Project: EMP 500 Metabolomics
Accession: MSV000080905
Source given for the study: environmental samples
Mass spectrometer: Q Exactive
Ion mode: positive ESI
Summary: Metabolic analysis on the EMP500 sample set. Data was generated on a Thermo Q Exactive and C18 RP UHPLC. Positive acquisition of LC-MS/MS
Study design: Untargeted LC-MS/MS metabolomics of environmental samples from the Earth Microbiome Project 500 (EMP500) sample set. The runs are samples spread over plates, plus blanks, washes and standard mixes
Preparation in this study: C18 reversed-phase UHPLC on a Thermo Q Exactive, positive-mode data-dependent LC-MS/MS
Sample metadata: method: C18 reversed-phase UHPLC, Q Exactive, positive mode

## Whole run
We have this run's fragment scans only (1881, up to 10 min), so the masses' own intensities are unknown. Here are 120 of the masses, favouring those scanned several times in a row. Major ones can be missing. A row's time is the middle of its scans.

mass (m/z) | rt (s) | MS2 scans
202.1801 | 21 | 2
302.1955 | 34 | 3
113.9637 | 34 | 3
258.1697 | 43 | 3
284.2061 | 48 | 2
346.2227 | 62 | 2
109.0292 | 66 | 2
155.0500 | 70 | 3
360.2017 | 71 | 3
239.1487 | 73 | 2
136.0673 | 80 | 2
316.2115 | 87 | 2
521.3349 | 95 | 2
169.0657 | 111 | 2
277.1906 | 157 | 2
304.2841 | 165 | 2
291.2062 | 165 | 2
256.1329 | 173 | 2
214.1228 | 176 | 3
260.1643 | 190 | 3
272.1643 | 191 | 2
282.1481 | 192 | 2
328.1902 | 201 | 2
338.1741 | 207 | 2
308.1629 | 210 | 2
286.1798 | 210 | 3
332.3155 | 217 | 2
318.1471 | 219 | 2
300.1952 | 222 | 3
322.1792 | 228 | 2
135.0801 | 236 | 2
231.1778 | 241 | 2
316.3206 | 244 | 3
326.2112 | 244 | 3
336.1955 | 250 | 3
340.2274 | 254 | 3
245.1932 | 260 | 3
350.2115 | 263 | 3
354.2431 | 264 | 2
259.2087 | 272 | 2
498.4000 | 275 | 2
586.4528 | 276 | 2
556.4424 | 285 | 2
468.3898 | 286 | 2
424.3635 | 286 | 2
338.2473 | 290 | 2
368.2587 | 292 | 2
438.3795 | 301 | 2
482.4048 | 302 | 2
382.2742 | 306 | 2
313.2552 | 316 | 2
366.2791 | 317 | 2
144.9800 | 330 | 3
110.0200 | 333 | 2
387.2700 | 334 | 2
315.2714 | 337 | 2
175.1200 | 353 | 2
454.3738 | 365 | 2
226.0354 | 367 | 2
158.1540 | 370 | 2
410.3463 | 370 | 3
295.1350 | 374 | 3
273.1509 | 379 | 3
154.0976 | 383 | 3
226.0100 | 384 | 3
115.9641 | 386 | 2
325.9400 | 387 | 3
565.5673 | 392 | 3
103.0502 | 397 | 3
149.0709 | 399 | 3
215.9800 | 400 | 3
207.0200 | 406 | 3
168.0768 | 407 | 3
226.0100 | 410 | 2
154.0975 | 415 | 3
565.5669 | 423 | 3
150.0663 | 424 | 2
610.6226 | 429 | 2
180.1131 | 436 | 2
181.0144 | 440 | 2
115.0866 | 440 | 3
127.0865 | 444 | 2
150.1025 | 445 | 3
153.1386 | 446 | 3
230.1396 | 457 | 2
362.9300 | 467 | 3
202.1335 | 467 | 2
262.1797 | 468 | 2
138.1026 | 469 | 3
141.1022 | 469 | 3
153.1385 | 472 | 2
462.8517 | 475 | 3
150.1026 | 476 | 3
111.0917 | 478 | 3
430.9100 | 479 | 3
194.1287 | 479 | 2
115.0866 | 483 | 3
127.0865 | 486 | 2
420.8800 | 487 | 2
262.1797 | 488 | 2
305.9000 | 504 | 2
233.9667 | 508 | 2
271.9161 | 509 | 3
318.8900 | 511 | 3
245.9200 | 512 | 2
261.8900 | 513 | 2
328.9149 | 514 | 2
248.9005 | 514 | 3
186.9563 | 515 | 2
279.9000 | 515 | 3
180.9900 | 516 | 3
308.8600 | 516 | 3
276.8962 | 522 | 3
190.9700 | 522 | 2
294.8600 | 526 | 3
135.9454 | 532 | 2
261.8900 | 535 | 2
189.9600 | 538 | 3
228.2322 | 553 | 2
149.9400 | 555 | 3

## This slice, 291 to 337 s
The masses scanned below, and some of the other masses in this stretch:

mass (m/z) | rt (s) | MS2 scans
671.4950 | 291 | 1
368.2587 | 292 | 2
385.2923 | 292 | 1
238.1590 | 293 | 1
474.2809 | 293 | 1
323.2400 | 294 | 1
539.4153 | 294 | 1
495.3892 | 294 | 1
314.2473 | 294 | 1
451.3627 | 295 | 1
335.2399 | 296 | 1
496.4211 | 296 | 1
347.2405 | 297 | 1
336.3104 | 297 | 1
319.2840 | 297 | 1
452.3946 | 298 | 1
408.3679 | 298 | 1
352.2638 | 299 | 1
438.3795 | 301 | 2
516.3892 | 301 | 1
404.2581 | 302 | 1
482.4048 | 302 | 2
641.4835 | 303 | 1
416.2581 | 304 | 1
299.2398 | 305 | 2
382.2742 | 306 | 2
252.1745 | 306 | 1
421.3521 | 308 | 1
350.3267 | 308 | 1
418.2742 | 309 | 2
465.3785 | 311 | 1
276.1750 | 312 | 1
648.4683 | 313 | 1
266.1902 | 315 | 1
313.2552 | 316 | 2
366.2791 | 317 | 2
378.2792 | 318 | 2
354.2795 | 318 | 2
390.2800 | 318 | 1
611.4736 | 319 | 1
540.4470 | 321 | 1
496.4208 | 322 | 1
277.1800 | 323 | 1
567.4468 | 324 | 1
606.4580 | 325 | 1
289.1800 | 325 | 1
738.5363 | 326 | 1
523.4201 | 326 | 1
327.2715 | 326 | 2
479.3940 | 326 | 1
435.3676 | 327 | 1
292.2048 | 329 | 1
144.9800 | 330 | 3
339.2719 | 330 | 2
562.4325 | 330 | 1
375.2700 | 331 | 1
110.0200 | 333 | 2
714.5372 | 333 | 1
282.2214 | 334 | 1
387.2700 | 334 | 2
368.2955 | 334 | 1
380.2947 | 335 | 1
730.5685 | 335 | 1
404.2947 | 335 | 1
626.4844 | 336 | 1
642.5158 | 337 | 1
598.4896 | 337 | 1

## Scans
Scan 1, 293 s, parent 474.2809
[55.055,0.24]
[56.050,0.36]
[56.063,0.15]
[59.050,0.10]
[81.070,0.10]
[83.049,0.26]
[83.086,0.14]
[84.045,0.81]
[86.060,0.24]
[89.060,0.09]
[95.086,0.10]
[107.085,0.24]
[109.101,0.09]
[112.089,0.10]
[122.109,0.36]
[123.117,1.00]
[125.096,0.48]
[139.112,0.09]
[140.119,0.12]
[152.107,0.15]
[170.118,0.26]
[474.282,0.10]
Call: Likely formula C22H36N2O8 ([M+NH4]+, ion C22H40N3O8+). This ion alone may not settle the call. (p = 0.81).
Assigned peaks:
m/z 55.055 C4H7+
m/z 56.050 C3H6N+
m/z 59.050 C3H7O+
m/z 81.070 C6H9+
m/z 83.049 C5H7O+
m/z 83.086 C6H11+
m/z 84.045 C4H6NO+
m/z 86.060 C4H8NO+
m/z 89.060 C4H9O2+
m/z 95.086 C7H11+
m/z 107.085 C8H11+
m/z 109.101 C8H13+
m/z 123.117 C9H15+
m/z 125.096 C8H13O+
m/z 139.112 C9H15O+
m/z 152.107 C9H14NO+
m/z 170.118 C9H16NO2+
m/z 474.282 precursor

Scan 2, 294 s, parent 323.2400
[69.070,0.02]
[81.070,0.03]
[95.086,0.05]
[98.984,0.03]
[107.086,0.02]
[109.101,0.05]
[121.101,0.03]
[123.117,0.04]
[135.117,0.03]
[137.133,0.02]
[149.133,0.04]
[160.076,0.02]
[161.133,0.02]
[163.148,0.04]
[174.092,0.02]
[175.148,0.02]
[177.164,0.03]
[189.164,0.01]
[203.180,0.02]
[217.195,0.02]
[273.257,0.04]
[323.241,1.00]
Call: Fragments with one fitting formula: 163.148 C12H19+, 161.133 C12H17+, 149.133 C11H17+, 137.133 C10H17+, 135.117 C10H15+, 123.117 C9H15+, 121.101 C9H13+, 109.101 C8H13+, 107.086 C8H11+, 95.086 C7H11+, 81.070 C6H9+, 69.070 C5H9+. Candidate ion formulas, none certain: C20H35OS+ 0.27. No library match.

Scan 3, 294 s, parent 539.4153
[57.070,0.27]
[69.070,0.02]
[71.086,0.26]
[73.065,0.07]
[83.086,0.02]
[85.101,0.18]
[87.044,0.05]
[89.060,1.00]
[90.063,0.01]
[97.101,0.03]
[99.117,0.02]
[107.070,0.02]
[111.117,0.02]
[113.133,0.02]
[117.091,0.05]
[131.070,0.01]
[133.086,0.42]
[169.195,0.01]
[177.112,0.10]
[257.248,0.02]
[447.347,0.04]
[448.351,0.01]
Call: [M+H]+ of C28H58O9; probably Octaethylene glycol monododecyl ether, CCCCCCCCCCCCOCCOCCOCCOCCOCCOCCOCCOCCO or a near isomer. (p = 0.72).
Assigned peaks:
m/z 57.070 C4H9+
m/z 71.086 C5H11+
m/z 73.065 C4H9O+
m/z 85.101 C6H13+
m/z 87.044 C4H7O2+
m/z 89.060 C4H9O2+
m/z 117.091 C6H13O2+
m/z 133.086 C6H13O3+
m/z 177.112 C8H17O4+

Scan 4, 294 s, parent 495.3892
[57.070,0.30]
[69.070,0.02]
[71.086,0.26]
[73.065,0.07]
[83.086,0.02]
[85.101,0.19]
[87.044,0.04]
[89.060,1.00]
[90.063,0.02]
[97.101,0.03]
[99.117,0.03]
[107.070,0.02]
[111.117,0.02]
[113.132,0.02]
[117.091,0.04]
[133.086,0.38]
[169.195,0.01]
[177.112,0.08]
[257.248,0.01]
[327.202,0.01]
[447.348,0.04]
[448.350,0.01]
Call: Tentatively Dodecylheptaglycol, CCCCCCCCCCCCOCCOCCOCCOCCOCCOCCOCCO or a related isomer (C26H54O8, [M+H]+). (p = 0.51).
Assigned peaks:
m/z 57.070 C4H9+
m/z 71.086 C5H11+
m/z 73.065 C4H9O+
m/z 85.101 C6H13+
m/z 89.060 C4H9O2+
m/z 133.086 C6H13O3+
m/z 177.112 C8H17O4+

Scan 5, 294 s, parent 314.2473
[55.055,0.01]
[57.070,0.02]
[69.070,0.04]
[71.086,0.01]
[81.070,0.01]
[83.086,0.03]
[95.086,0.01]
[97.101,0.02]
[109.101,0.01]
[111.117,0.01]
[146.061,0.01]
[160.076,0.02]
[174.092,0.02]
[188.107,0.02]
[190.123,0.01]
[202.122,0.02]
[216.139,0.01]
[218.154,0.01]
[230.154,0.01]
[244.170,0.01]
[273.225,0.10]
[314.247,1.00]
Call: Best ion formula, uncertain: C21H32NO+. A better scan would help confirm this. (p = 0.78).
Assigned peaks:
m/z 55.055 C4H7+
m/z 57.070 C4H9+
m/z 69.070 C5H9+
m/z 71.086 C5H11+
m/z 81.070 C6H9+
m/z 83.086 C6H11+
m/z 95.086 C7H11+
m/z 97.101 C7H13+
m/z 109.101 C8H13+
m/z 111.117 C8H15+
m/z 146.061 C9H8NO+
m/z 160.076 C10H10NO+
m/z 174.092 C11H12NO+
m/z 188.107 C12H14NO+
m/z 190.123 C12H16NO+
m/z 202.122 C13H16NO+
m/z 216.139 C14H18NO+ loss of C7H14
m/z 218.154 C14H20NO+ loss of C7H12
m/z 230.154 C15H20NO+ loss of C6H12
m/z 244.170 C16H22NO+ loss of C5H10
m/z 314.247 precursor

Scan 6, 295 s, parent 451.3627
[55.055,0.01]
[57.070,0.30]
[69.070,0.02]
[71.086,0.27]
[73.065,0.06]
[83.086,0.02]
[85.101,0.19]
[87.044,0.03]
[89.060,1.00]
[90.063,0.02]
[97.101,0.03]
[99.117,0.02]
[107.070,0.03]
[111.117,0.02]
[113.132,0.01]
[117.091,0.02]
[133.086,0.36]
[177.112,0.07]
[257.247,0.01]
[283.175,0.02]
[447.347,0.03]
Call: Tentatively Hexaethylene glycol monododecyl ether, CCCCCCCCCCCCOCCOCCOCCOCCOCCOCCO or a related isomer (C24H50O7, [M+H]+). (p = 0.56).
Assigned peaks:
m/z 57.070 C4H9+
m/z 71.086 C5H11+
m/z 73.065 C4H9O+
m/z 85.101 C6H13+

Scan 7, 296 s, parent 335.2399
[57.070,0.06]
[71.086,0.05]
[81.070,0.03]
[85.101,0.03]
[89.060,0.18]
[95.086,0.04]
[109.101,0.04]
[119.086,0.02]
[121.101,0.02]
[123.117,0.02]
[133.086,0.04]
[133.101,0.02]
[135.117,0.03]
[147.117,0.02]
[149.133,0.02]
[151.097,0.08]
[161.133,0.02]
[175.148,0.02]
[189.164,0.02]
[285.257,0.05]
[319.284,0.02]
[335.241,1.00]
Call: Fragments with one fitting formula: 161.133 C12H17+, 149.133 C11H17+, 147.117 C11H15+, 135.117 C10H15+, 133.101 C10H13+, 123.117 C9H15+, 121.101 C9H13+, 119.086 C9H11+, 109.101 C8H13+, 95.086 C7H11+, 89.060 C4H9O2+, 85.101 C6H13+, 81.070 C6H9+, 71.086 C5H11+, 57.070 C4H9+. Formula: undetermined. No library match.

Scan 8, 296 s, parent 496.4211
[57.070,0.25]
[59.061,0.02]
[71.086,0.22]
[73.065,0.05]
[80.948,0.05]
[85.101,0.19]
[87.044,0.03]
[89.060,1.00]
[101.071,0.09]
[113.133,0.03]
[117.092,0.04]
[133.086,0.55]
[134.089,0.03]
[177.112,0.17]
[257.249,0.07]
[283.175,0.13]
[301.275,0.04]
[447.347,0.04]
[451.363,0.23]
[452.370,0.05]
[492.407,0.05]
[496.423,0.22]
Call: Tentatively 3,6,9,12,15,18-Hexaoxadotriacontan-1-ol, CCCCCCCCCCCCCCOCCOCCOCCOCCOCCOCCO or a related isomer (C26H54O7, [M+NH4]+). (p = 0.56).
Assigned peaks:
m/z 57.070 C4H9+
m/z 71.086 C5H11+
m/z 73.065 C4H9O+
m/z 85.101 C6H13+
m/z 117.092 C6H13O2+
m/z 257.249 C16H33O2+
m/z 283.175 C12H27O7+
m/z 451.363 C24H51O7+ loss of C2H7N
m/z 496.423 precursor

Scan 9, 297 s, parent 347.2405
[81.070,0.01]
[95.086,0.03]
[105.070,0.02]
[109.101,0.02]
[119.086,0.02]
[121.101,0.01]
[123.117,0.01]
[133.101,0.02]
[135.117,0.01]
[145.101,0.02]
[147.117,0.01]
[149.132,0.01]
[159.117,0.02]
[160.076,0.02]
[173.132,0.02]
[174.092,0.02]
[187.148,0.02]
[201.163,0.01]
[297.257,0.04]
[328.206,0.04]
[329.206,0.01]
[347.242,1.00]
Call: Fragments with one fitting formula: 173.132 C13H17+, 159.117 C12H15+, 149.132 C11H17+, 147.117 C11H15+, 145.101 C11H13+, 135.117 C10H15+, 133.101 C10H13+, 123.117 C9H15+, 121.101 C9H13+, 119.086 C9H11+, 109.101 C8H13+, 105.070 C8H9+, 95.086 C7H11+, 81.070 C6H9+. Formula: undetermined. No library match.

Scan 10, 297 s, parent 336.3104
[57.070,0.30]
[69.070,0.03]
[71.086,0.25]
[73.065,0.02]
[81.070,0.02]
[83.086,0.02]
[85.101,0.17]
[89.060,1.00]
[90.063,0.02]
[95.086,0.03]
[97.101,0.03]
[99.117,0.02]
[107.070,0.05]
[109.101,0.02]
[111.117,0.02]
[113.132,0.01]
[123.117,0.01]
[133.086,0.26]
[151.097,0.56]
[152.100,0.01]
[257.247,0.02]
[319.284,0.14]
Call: [M+NH4]+ of C18H38O4; probably Triethylene Glycol Monododecyl Ether, CCCCCCCCCCCCOCCOCCOCCO or a near isomer. (p = 0.79). Class: Organooxygen compounds.
Assigned peaks:
m/z 57.070 C4H9+
m/z 71.086 C5H11+
m/z 85.101 C6H13+
m/z 107.070 C4H11O3+
m/z 151.097 C6H15O4+
m/z 319.284 C18H39O4+ loss of NH3

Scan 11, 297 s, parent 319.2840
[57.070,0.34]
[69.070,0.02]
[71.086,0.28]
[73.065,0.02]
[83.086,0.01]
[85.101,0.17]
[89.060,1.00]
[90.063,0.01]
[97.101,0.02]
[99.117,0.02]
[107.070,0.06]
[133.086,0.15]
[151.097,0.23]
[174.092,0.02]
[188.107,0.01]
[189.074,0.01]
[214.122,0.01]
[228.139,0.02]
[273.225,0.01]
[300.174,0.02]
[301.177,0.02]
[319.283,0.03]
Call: Comes out with scan 10, and the two masses fit one molecule, C18H38O4, as [M+NH4]+ there and [M+H]+ here. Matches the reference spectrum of Triethylene Glycol Monododecyl Ether. Formula C18H38O4, ion [M+H]+, structure CCCCCCCCCCCCOCCOCCOCCO. Chain, branch and double-bond positions are not determined.
Assigned peaks:
m/z 57.070 C4H9+
m/z 71.086 C5H11+
m/z 73.065 C4H9O+
m/z 85.101 C6H13+
m/z 97.101 C7H13+
m/z 99.117 C7H15+
m/z 107.070 C4H11O3+
m/z 151.097 C6H15O4+
m/z 319.283 precursor

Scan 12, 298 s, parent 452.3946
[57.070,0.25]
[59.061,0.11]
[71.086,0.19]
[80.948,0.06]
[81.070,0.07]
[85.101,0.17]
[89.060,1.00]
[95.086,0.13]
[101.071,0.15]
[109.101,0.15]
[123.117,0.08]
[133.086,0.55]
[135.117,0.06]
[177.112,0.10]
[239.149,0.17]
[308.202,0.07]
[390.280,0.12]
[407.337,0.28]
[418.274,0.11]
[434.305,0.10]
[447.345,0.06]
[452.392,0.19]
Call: Tentatively CCCCCCCCCCCCCCOCCOCCOCCOCCOCCO or a related isomer (C24H50O6, [M+NH4]+). (p = 0.65).
Assigned peaks:
m/z 57.070 C4H9+
m/z 71.086 C5H11+
m/z 81.070 C6H9+
m/z 85.101 C6H13+
m/z 95.086 C7H11+
m/z 109.101 C8H13+
m/z 123.117 C9H15+
m/z 135.117 C10H15+
m/z 239.149 C10H23O6+
m/z 407.337 C22H47O6+ loss of C2H7N
m/z 452.392 precursor

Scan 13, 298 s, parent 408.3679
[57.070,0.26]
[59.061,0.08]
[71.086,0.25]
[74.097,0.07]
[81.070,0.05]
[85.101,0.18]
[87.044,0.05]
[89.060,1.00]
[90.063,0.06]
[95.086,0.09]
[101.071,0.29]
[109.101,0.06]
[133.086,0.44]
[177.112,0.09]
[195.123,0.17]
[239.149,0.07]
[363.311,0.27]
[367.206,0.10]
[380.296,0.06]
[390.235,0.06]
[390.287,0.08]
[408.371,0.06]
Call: Likely formula C22H46O5 ([M+NH4]+, ion C22H50NO5+). (p = 0.86).
Assigned peaks:
m/z 57.070 C4H9+
m/z 71.086 C5H11+
m/z 81.070 C6H9+
m/z 85.101 C6H13+
m/z 87.044 C4H7O2+
m/z 95.086 C7H11+
m/z 109.101 C8H13+
m/z 195.123 C8H19O5+
m/z 363.311 C20H43O5+ loss of C2H7N
m/z 408.371 precursor
Ranked candidates for C22H46O5 [M+NH4]+:
2-[2-[2-(2-tetradecoxyethoxy)ethoxy]ethoxy]ethanol, CCCCCCCCCCCCCCOCCOCCOCCOCCO: 0.46
something else: 0.54

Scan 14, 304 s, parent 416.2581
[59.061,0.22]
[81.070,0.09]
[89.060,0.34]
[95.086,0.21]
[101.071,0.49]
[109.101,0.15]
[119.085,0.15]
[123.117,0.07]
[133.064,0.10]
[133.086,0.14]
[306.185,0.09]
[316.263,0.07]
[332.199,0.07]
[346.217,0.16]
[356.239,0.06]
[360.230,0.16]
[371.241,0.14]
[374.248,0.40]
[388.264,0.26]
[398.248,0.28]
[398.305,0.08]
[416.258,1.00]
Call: Precursor loses H2O to 398.248, CO to 388.264, C2H2O to 374.248, C2H4O2 to 356.239. Fragments with one fitting formula: 123.117 C9H15+, 119.085 C9H11+, 109.101 C8H13+, 101.071 C4H9N2O+, 95.086 C7H11+, 89.060 C4H9O2+, 81.070 C6H9+, 59.061 C2H7N2+. Candidate ion formulas, none certain: C20H38N3O4S+ 0.20. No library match.

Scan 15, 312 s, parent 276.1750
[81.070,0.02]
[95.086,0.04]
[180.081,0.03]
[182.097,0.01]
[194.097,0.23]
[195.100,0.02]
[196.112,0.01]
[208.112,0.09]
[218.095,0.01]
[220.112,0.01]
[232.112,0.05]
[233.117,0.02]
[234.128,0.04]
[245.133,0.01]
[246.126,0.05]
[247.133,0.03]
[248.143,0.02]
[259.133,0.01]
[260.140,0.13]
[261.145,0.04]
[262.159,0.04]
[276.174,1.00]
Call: Best ion formula, uncertain: C20H22N+. (p = 0.79).
Assigned peaks:
m/z 81.070 C6H9+
m/z 95.086 C7H11+
m/z 180.081 C13H10N+ loss of C7H12
m/z 194.097 C14H12N+ loss of C6H10
m/z 196.112 C14H14N+ loss of C6H8
m/z 208.112 C15H14N+ loss of C5H8
m/z 220.112 C16H14N+ loss of C4H8
m/z 232.112 C17H14N+ loss of C3H8
m/z 234.128 C17H16N+ loss of C3H6
m/z 245.133 C19H17+ loss of CH5N
m/z 248.143 C18H18N+ loss of C2H4
m/z 262.159 C19H20N+ loss of CH2
m/z 276.174 precursor
Ranked candidates for C20H21N [M+H]+:
C=C(C=CC(C)=CC)c1cccc(-c2cncc(C)c2)c1: 0.13
CC=CC(=CC)c1cccc(-c2cc(C3CC3)ccn2)c1: 0.03
something else: 0.84

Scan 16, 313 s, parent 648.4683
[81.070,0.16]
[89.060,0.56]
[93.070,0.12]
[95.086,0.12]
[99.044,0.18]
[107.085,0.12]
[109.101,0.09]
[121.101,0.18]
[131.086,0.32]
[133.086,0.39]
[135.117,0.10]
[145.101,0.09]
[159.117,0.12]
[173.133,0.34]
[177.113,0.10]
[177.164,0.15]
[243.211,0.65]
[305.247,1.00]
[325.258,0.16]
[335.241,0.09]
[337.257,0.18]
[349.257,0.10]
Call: Candidate ion formulas, none certain: C34H66NO10+ 0.57. The first would be C34H62O10 as [M+NH4]+. Under C34H66NO10+: peaks explained: 349.257 C18H37O6+, 337.257 C17H37O6+, 335.241 C17H35O6+, 305.247 C20H33O2+, 243.211 C18H27+, 177.164 C13H21+, 173.133 C13H17+, 159.117 C12H15+, 145.101 C11H13+, 135.117 C10H15+, 131.086 C10H11+, 121.101 C9H13+, 109.101 C8H13+, 107.085 C8H11+, 99.044 C5H7O2+, 95.086 C7H11+, 93.070 C7H9+, 81.070 C6H9+. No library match.

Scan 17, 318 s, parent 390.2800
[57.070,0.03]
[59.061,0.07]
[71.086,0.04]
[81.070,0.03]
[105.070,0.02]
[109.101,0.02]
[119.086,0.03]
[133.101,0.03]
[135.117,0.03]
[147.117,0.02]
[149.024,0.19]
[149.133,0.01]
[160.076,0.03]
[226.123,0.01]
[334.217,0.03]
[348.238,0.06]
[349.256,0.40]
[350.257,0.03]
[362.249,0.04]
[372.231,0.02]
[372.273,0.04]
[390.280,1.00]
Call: Precursor loses C2H4 to 362.249. Fragments with one fitting formula: 135.117 C10H15+, 133.101 C10H13+, 119.086 C9H11+, 81.070 C6H9+, 71.086 C5H11+, 59.061 C2H7N2+, 57.070 C4H9+. Formula: undetermined. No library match.

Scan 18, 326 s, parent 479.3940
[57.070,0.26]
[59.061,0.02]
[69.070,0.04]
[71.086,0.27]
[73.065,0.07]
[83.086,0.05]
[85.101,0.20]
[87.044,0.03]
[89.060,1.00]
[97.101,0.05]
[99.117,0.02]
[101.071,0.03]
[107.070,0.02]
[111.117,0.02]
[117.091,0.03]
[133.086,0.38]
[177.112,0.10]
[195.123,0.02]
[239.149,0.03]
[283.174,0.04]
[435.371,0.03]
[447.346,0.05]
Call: Tentatively 3,6,9,12,15,18-Hexaoxadotriacontan-1-ol, CCCCCCCCCCCCCCOCCOCCOCCOCCOCCOCCO or a related isomer (C26H54O7, [M+H]+). (p = 0.67). Class: Organooxygen compounds.
Assigned peaks:
m/z 57.070 C4H9+
m/z 69.070 C5H9+
m/z 71.086 C5H11+
m/z 73.065 C4H9O+
m/z 83.086 C6H11+
m/z 85.101 C6H13+
m/z 97.101 C7H13+

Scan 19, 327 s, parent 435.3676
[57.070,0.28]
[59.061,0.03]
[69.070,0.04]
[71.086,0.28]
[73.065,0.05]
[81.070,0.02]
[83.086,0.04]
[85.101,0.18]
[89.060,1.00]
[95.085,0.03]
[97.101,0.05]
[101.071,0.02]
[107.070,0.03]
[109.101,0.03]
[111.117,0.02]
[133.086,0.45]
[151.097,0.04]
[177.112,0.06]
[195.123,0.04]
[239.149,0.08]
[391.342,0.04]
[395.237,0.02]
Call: Tentatively CCCCCCCCCCCCCCOCCOCCOCCOCCOCCO or a related isomer (C24H50O6, [M+H]+). (p = 0.54).
Assigned peaks:
m/z 57.070 C4H9+
m/z 71.086 C5H11+
m/z 73.065 C4H9O+
m/z 85.101 C6H13+
m/z 97.101 C7H13+
m/z 151.097 C6H15O4+
m/z 195.123 C8H19O5+
m/z 239.149 C10H23O6+

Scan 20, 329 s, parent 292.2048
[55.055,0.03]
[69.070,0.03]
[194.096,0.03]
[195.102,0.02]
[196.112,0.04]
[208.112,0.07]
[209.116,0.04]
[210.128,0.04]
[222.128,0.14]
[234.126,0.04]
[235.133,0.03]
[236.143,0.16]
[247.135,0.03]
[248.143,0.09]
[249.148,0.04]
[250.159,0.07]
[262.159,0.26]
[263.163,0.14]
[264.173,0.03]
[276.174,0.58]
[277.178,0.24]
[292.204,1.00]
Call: Precursor loses C3H6 to 250.159, C4H8 to 236.143. Fragments with one fitting formula: 55.055 C4H7+. Formula: undetermined. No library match.

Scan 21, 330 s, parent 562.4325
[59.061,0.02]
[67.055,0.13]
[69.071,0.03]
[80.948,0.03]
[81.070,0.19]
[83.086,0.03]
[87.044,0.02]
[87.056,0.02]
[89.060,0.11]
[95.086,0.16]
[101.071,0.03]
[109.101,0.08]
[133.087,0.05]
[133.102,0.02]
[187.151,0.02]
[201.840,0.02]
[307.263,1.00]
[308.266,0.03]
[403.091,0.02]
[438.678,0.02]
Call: Tentatively CCCCCC=CCC=CCCCCCCCC(=O)OCCOCCOCCOCCOCCOCCO or a related isomer (C30H56O8, [M+NH4]+). (p = 0.62).
Assigned peaks:
m/z 67.055 C5H7+
m/z 81.070 C6H9+
m/z 95.086 C7H11+
m/z 109.101 C8H13+
m/z 307.263 C20H35O2+

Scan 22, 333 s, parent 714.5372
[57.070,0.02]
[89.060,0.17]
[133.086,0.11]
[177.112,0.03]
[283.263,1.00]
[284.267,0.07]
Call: [M+NH4]+ of C36H72O12; probably CCCCCCCCCCCCCCCC(=O)OCCOCCOCCOCCOCCOCCOCCOCCOCCOCCO or a near isomer. (p = 0.74). Class: Fatty Acyls.
Assigned peaks:
m/z 89.060 C4H9O2+
m/z 133.086 C6H13O3+
m/z 283.263 C18H35O2+

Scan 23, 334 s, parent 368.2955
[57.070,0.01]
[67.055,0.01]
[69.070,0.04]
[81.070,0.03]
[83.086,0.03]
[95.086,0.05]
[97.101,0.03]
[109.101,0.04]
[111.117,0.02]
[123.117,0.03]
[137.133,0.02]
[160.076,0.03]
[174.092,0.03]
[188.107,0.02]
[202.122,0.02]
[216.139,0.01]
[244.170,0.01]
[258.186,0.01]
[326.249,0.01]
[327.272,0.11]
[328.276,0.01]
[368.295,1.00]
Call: Best ion formula, uncertain: C25H38NO+. (p = 0.82).
Assigned peaks:
m/z 57.070 C4H9+
m/z 67.055 C5H7+
m/z 69.070 C5H9+
m/z 81.070 C6H9+
m/z 83.086 C6H11+
m/z 95.086 C7H11+
m/z 97.101 C7H13+
m/z 109.101 C8H13+
m/z 111.117 C8H15+
m/z 123.117 C9H15+
m/z 137.133 C10H17+
m/z 160.076 C10H10NO+
m/z 174.092 C11H12NO+
m/z 188.107 C12H14NO+
m/z 202.122 C13H16NO+
m/z 216.139 C14H18NO+
m/z 244.170 C16H22NO+
m/z 258.186 C17H24NO+
m/z 326.249 C22H32NO+ loss of C3H6
m/z 368.295 precursor

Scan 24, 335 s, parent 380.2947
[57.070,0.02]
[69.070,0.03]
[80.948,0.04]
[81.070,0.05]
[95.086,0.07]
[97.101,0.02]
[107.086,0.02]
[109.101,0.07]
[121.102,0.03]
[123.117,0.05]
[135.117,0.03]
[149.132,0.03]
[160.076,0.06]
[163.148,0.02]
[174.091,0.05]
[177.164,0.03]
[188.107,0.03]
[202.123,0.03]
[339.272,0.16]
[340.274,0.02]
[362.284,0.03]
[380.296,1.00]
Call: Best ion formula, uncertain: C26H38NO+. (p = 0.55).
Assigned peaks:
m/z 57.070 C4H9+
m/z 69.070 C5H9+
m/z 81.070 C6H9+
m/z 95.086 C7H11+
m/z 97.101 C7H13+
m/z 107.086 C8H11+
m/z 109.101 C8H13+
m/z 121.102 C9H13+
m/z 123.117 C9H15+
m/z 135.117 C10H15+
m/z 149.132 C11H17+
m/z 160.076 C10H10NO+
m/z 163.148 C12H19+
m/z 174.091 C11H12NO+
m/z 177.164 C13H21+
m/z 188.107 C12H14NO+
m/z 202.123 C13H16NO+
m/z 362.284 C26H36N+ loss of H2O
m/z 380.296 precursor

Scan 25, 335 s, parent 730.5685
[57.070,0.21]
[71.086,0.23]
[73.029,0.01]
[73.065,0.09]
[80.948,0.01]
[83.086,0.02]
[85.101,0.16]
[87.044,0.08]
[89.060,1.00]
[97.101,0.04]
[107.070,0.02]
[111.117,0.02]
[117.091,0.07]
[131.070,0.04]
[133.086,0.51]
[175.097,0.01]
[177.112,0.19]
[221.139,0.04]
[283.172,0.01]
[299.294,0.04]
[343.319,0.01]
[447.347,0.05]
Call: Tentatively CCCCCCCCCCCCCCCOCCOCCOCCOCCOCCOCCOCCOCCOCCOCCOCCO or a related isomer (C37H76O12, [M+NH4]+). (p = 0.50).
Assigned peaks:
m/z 57.070 C4H9+
m/z 71.086 C5H11+
m/z 73.065 C4H9O+
m/z 85.101 C6H13+
m/z 87.044 C4H7O2+
m/z 89.060 C4H9O2+
m/z 97.101 C7H13+
m/z 117.091 C6H13O2+
m/z 133.086 C6H13O3+
m/z 177.112 C8H17O4+
m/z 221.139 C10H21O5+

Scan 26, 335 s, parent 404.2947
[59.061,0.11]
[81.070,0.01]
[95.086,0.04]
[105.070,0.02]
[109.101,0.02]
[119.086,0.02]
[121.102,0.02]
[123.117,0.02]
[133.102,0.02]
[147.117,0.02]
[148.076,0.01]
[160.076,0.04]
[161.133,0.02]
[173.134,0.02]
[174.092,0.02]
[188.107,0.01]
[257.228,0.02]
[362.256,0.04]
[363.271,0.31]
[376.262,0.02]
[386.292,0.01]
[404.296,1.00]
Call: Fragments with one fitting formula: 173.134 C13H17+, 161.133 C12H17+, 147.117 C11H15+, 133.102 C10H13+, 121.102 C9H13+, 119.086 C9H11+, 109.101 C8H13+, 105.070 C8H9+, 95.086 C7H11+, 59.061 C2H7N2+. Formula: undetermined. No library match.

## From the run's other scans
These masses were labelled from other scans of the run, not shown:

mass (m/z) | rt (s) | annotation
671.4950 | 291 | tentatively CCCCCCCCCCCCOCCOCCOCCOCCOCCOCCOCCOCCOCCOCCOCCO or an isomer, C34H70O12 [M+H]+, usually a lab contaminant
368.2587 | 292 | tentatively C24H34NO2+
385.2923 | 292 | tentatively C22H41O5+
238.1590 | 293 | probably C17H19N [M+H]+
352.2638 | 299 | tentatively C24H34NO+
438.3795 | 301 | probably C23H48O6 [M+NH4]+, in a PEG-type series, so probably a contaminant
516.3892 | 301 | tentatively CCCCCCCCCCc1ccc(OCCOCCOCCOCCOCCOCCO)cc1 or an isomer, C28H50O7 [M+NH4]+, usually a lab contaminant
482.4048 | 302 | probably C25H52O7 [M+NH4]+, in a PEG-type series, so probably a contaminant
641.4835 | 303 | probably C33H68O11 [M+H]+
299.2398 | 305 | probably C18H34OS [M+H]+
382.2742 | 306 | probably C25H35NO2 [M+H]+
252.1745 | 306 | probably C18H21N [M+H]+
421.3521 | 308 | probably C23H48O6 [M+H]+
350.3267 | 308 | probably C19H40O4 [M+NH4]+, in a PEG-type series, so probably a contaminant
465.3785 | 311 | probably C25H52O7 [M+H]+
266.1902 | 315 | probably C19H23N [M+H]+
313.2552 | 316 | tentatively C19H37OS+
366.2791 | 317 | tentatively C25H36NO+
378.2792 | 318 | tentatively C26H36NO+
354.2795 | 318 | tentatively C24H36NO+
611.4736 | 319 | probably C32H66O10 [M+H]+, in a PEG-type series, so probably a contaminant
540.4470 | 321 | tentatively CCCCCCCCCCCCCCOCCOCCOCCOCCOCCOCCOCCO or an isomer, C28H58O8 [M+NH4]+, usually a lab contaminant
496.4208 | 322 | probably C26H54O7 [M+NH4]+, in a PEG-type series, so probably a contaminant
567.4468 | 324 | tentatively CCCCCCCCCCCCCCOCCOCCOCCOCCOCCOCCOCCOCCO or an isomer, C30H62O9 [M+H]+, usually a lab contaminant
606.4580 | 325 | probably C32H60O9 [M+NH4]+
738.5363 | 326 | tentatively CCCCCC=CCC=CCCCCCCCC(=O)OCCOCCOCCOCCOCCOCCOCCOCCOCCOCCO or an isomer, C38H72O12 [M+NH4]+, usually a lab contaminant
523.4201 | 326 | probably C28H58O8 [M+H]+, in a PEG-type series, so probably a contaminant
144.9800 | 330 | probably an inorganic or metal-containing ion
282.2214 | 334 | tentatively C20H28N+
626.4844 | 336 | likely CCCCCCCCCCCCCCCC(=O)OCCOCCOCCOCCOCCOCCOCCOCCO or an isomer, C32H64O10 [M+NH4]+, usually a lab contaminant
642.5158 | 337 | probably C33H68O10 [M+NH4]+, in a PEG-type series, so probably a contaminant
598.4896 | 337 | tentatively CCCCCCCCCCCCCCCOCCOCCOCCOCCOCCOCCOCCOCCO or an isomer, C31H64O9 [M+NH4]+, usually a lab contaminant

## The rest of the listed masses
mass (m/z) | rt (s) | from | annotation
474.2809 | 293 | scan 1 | probably C22H36N2O8 [M+NH4]+
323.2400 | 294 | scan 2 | no label
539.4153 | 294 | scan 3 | likely Octaethylene glycol monododecyl ether or an isomer, C28H58O9 [M+H]+, usually a lab contaminant
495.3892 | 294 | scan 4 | tentatively Dodecylheptaglycol or an isomer, C26H54O8 [M+H]+, usually a lab contaminant
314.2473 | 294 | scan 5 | tentatively C21H32NO+
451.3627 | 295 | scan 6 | tentatively Hexaethylene glycol monododecyl ether or an isomer, C24H50O7 [M+H]+, usually a lab contaminant
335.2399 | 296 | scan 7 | no label
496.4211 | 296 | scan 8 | tentatively 3,6,9,12,15,18-Hexaoxadotriacontan-1-ol or an isomer, C26H54O7 [M+NH4]+, usually a lab contaminant
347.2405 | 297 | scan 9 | no label
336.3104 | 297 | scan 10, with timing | probably [M+NH4]+ of the molecule that gives 319.2840 (putatively Triethylene Glycol Monododecyl Ether or an isomer), usually a lab contaminant
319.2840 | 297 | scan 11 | putatively Triethylene Glycol Monododecyl Ether or an isomer, C18H38O4 [M+H]+, usually a lab contaminant
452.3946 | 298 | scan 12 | tentatively CCCCCCCCCCCCCCOCCOCCOCCOCCOCCO or an isomer, C24H50O6 [M+NH4]+, usually a lab contaminant
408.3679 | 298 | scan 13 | probably C22H46O5 [M+NH4]+
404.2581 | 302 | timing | probably [M+Na]+ of the molecule that gives 382.2742 (C25H35NO2)
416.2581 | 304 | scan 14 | no label
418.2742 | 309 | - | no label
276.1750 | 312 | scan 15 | tentatively C20H22N+
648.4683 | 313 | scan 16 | no label
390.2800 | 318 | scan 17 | no label
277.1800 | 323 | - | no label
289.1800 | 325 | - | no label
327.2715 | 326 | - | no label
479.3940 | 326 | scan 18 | tentatively 3,6,9,12,15,18-Hexaoxadotriacontan-1-ol or an isomer, C26H54O7 [M+H]+, usually a lab contaminant
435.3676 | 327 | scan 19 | tentatively CCCCCCCCCCCCCCOCCOCCOCCOCCOCCO or an isomer, C24H50O6 [M+H]+, usually a lab contaminant
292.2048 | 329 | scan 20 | no label
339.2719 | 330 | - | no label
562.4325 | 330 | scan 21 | tentatively CCCCCC=CCC=CCCCCCCCC(=O)OCCOCCOCCOCCOCCOCCO or an isomer, C30H56O8 [M+NH4]+, usually a lab contaminant
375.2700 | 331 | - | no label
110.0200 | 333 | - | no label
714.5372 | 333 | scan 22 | likely CCCCCCCCCCCCCCCC(=O)OCCOCCOCCOCCOCCOCCOCCOCCOCCOCCO or an isomer, C36H72O12 [M+NH4]+, usually a lab contaminant
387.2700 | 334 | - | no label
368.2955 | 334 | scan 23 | tentatively C25H38NO+
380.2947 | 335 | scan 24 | tentatively C26H38NO+
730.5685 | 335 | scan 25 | tentatively CCCCCCCCCCCCCCCOCCOCCOCCOCCOCCOCCOCCOCCOCCOCCOCCO or an isomer, C37H76O12 [M+NH4]+, usually a lab contaminant
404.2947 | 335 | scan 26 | no label

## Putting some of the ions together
- At 297 s, 2 masses probably come from one molecule, putatively Triethylene Glycol Monododecyl Ether or an isomer (C18H38O4), usually a lab contaminant: 319.2840 [M+H]+ and 336.3104 [M+NH4]+.
- At 306 s, 2 masses probably come from one molecule, C25H35NO2: 382.2742 [M+H]+ and 404.2581 [M+Na]+.